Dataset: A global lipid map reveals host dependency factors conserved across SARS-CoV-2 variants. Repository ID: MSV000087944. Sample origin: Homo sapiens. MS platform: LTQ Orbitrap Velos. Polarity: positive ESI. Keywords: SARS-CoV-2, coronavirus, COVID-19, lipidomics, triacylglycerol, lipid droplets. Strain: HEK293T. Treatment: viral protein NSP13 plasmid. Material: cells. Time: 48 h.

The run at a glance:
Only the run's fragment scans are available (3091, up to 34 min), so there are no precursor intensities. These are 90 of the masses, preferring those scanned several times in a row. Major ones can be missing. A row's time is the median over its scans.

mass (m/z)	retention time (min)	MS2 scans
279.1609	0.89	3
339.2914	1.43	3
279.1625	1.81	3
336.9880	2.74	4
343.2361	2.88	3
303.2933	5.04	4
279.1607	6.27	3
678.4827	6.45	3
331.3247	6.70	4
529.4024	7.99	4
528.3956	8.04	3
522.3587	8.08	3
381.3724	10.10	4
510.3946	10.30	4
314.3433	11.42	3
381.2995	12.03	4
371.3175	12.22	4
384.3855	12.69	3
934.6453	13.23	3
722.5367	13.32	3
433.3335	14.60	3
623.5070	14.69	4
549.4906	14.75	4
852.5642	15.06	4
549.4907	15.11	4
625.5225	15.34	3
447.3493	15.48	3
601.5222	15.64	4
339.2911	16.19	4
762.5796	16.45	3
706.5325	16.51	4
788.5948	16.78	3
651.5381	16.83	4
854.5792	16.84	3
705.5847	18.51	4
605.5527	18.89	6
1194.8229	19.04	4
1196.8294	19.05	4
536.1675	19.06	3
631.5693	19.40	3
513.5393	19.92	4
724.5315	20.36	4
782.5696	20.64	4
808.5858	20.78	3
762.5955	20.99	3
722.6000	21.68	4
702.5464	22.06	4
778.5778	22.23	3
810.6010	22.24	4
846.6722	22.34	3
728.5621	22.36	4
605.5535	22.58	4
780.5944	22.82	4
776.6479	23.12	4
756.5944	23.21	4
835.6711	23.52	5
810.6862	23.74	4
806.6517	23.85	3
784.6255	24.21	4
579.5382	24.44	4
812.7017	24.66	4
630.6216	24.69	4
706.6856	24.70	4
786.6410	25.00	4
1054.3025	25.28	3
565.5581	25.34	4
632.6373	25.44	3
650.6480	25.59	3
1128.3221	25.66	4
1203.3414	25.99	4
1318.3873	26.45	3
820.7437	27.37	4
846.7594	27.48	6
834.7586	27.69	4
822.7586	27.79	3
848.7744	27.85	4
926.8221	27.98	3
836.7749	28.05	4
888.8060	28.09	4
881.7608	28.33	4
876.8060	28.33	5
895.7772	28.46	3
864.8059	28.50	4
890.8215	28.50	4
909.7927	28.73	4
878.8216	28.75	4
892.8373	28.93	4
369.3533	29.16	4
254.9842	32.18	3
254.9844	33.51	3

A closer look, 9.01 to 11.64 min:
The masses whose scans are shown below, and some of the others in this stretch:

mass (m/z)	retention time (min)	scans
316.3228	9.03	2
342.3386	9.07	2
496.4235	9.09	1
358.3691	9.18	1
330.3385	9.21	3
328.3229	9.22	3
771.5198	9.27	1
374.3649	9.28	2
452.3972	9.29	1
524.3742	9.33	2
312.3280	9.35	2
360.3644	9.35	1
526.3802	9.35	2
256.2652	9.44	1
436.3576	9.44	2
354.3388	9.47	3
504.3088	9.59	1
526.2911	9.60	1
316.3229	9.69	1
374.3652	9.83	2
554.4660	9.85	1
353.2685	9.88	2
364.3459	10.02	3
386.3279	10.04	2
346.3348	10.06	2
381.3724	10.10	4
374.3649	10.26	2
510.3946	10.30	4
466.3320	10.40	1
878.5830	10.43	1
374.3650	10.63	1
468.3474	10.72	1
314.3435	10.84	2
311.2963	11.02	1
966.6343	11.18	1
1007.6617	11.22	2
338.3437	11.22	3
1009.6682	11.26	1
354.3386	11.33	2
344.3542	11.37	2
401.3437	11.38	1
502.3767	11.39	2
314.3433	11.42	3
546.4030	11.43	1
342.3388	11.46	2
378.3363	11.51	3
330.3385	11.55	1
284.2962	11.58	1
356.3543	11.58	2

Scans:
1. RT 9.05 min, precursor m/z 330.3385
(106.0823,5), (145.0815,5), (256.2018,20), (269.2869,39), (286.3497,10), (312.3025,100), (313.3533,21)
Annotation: Tentative composition C20H44NO2+. A better scan would help confirm this.

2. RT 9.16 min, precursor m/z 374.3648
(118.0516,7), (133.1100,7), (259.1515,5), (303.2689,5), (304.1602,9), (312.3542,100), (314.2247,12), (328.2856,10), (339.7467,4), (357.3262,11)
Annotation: Tentative composition C22H48NO3+. Some main peaks are unassigned, so the spectrum may be mixed.

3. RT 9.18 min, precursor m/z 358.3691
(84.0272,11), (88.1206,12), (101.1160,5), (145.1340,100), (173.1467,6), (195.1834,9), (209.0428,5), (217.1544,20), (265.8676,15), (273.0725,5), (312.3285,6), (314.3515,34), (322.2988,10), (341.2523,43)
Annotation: Tentative composition C22H48NO2+. A better scan would help confirm this.

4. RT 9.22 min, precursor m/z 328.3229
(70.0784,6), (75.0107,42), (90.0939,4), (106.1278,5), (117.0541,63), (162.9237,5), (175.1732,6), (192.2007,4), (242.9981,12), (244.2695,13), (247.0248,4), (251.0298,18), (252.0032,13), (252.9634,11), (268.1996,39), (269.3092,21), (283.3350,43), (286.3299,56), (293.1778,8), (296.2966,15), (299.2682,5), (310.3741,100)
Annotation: Tentative composition C20H42NO2+. Some main peaks are unassigned, so the spectrum may be mixed.

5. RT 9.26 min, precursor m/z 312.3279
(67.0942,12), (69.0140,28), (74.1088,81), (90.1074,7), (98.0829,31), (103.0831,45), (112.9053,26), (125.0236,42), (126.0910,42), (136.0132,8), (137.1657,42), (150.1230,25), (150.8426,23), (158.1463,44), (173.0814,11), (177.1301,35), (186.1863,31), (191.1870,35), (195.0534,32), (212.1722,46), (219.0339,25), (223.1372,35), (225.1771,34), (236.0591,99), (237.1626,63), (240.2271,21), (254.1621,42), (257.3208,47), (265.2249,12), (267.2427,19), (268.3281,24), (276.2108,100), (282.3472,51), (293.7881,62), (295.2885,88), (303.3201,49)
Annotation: Tentative composition C20H42NO+. A better scan would help confirm this. Some main peaks are unassigned, so the spectrum may be mixed.

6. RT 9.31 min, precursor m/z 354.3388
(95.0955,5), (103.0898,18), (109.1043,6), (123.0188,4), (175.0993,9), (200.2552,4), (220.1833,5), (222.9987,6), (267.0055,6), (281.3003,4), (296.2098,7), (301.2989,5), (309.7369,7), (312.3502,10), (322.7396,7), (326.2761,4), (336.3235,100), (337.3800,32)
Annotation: Tentative composition C22H44NO2+. A better scan would help confirm this.

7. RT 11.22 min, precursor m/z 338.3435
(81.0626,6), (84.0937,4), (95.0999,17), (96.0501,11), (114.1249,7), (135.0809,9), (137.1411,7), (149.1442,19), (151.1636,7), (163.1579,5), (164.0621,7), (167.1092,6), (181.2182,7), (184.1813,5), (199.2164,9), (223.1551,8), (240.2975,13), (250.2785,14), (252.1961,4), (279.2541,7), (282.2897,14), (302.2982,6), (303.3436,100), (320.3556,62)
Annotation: Tentative composition C22H44NO+. A better scan would help confirm this. Some main peaks are unassigned, so the spectrum may be mixed.

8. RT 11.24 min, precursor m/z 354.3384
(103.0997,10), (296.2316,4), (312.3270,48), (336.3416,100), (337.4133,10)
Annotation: Tentative composition C22H44NO2+. Some main peaks are unassigned, so the spectrum may be mixed.

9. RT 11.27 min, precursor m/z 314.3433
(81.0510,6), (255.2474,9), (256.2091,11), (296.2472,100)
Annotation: Tentative composition C20H44NO+. A better scan would help confirm this. Some main peaks are unassigned, so the spectrum may be mixed.

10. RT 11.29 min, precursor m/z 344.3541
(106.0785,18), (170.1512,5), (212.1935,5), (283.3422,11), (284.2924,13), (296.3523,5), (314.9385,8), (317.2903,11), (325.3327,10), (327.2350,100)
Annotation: Tentative composition C21H46NO2+. A better scan would help confirm this. Some main peaks are unassigned, so the spectrum may be mixed.

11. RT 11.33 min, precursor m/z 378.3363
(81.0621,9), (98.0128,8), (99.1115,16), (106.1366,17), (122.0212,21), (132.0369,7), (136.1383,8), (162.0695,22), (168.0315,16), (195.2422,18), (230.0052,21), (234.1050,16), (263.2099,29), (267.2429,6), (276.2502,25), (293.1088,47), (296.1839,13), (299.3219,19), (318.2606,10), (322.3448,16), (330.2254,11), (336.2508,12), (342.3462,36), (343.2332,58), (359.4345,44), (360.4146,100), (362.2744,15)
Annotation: Composition C22H45NNaO2+; not identified further. Another ion of the same compound would help confirm this. Some main peaks are unassigned, so the spectrum may be mixed.

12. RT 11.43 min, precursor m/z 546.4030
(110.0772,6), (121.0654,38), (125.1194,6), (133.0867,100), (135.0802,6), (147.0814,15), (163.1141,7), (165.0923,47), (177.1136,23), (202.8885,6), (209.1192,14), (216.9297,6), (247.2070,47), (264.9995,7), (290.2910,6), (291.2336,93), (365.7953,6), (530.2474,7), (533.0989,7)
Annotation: [M+NH4]+ of C29H52O8; a weak lead is CCCCCCCCCc1ccc(OCCOCCOCCOCCOCCOCCOCCO)cc1 or something close to it. Confidence 0.51.
Peaks:
- 121.0654 C8H9O+
- 147.0814 C10H11O+
- 165.0923 C10H13O2+
- 209.1192 C12H17O3+
- 247.2070 C17H27O+
- 291.2336 C19H31O2+
Ranked candidates for C29H52O8 [M+NH4]+:
- CCCCCCCCCc1ccc(OCCOCCOCCOCCOCCOCCOCCO)cc1, p=0.21
- CCCCCCC(C)(C)c1ccc(OCCOCCOCCOCCOCCOCCOCCO)cc1, p=0.17
- something else, p=0.62

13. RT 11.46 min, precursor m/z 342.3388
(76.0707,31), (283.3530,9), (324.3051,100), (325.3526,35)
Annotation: Tentative composition C21H44NO2+. Confidence 0.83.

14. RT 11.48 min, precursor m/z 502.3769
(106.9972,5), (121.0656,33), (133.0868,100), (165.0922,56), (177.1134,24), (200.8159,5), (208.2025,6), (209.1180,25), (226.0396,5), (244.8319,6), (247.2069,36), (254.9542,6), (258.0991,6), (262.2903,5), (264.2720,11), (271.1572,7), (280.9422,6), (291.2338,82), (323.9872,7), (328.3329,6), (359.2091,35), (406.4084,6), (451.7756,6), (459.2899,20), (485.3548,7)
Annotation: [M+NH4]+ of C27H48O7; a weak lead is CCCCCCCCCc1ccc(OCCOCCOCCOCCOCCOCCO)cc1 or something close to it. Confidence 0.51. Likely class: Benzene and substituted derivatives.
Peaks:
- 106.9972 C2H3O5+
- 121.0656 C8H9O+
- 165.0922 C10H13O2+
- 209.1180 C12H17O3+
- 247.2069 C17H27O+
- 258.0991 C11H16NO6+
- 359.2091 C18H31O7+ loss of C9H21N
Ranked candidates for C27H48O7 [M+NH4]+:
- CCCCCCCCCc1ccc(OCCOCCOCCOCCOCCOCCO)cc1, p=0.37
- CCCCCCC(C)(C)c1ccc(OCCOCCOCCOCCOCCOCCO)cc1, p=0.29
- CCC(C)CCC(CC)c1ccc(OCCOCCOCCOCCOCCOCCO)cc1, p=0.04
- something else, p=0.30

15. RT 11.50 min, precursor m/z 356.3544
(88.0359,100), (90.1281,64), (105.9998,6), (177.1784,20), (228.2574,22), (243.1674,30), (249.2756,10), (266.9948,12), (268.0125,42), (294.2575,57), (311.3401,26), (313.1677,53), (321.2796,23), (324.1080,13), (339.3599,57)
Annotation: Composition C22H46NO2+; not identified further. A better scan would help confirm this. Some main peaks are unassigned, so the spectrum may be mixed.

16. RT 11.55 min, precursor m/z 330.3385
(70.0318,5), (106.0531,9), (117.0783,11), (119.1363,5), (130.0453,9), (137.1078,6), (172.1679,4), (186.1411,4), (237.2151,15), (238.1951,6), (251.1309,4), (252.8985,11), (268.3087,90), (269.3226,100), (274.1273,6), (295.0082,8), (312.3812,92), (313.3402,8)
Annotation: Tentative composition C20H44NO2+. Some main peaks are unassigned, so the spectrum may be mixed.

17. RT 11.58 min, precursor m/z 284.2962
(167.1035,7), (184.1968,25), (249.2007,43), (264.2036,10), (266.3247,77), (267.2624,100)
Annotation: Tentative composition C18H38NO+. Some main peaks are unassigned, so the spectrum may be mixed.

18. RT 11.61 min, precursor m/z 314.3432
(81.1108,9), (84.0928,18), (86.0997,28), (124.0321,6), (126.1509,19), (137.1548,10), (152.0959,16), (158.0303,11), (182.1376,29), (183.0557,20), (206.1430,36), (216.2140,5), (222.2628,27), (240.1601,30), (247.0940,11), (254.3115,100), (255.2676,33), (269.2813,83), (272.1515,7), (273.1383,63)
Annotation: Tentative composition C20H44NO+. A better scan would help confirm this. Some main peaks are unassigned, so the spectrum may be mixed.

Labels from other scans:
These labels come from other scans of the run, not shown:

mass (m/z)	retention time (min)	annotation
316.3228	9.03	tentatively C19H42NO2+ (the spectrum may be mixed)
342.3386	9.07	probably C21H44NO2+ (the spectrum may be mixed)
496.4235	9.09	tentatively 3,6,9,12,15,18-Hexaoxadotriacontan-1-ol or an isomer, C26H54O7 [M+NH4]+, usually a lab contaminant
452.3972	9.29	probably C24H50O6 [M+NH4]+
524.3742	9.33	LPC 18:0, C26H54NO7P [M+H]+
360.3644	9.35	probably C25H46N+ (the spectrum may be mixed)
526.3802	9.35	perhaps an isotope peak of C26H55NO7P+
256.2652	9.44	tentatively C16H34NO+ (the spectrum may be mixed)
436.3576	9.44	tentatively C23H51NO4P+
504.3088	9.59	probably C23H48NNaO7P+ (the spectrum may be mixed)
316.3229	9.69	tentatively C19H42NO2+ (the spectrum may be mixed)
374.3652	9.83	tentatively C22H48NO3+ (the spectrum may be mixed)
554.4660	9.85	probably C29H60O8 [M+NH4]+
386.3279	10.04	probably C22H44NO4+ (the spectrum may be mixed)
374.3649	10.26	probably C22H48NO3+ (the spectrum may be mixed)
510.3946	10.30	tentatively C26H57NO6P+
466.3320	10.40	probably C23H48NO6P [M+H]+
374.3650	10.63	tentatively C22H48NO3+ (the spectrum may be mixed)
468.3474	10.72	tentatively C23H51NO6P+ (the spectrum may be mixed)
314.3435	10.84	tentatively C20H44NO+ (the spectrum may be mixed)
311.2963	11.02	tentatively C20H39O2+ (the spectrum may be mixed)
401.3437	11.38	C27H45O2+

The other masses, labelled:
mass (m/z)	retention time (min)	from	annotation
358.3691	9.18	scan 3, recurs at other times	tentatively C22H48NO2+ (perhaps background, or a peak's tail)
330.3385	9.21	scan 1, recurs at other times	tentatively C20H44NO2+ (perhaps background, or a peak's tail)
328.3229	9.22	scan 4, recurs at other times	tentatively C20H42NO2+ (the spectrum may be mixed) (perhaps background, or a peak's tail)
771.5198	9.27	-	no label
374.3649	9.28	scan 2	tentatively C22H48NO3+ (the spectrum may be mixed)
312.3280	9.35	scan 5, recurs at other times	tentatively C20H42NO+ (the spectrum may be mixed) (perhaps background, or a peak's tail)
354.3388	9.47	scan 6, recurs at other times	tentatively C22H44NO2+ (perhaps background, or a peak's tail)
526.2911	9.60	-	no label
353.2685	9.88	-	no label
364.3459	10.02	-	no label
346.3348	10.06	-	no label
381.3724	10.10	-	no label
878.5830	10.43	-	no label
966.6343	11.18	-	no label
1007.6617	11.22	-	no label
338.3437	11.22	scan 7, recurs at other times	tentatively C22H44NO+ (the spectrum may be mixed) (perhaps background, or a peak's tail)
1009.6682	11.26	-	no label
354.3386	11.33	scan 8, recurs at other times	tentatively C22H44NO2+ (the spectrum may be mixed) (perhaps background, or a peak's tail)
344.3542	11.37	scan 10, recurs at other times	tentatively C21H46NO2+ (the spectrum may be mixed) (perhaps background, or a peak's tail)
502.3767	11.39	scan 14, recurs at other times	tentatively CCCCCCCCCc1ccc(OCCOCCOCCOCCOCCOCCO)cc1 or an isomer, C27H48O7 [M+NH4]+, usually a lab contaminant (perhaps background, or a peak's tail)
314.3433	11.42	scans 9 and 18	tentatively C20H44NO+ (the spectrum may be mixed)
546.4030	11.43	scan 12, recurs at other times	tentatively CCCCCCCCCc1ccc(OCCOCCOCCOCCOCCOCCOCCO)cc1 or an isomer, C29H52O8 [M+NH4]+, usually a lab contaminant (perhaps background, or a peak's tail)
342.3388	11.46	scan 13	tentatively C21H44NO2+
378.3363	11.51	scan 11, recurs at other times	probably C22H45NNaO2+ (the spectrum may be mixed) (perhaps background, or a peak's tail)
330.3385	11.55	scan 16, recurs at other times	tentatively C20H44NO2+ (the spectrum may be mixed) (perhaps background, or a peak's tail)
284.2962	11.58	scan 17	tentatively C18H38NO+ (the spectrum may be mixed)
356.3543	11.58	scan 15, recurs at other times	probably C22H46NO2+ (the spectrum may be mixed) (perhaps background, or a peak's tail)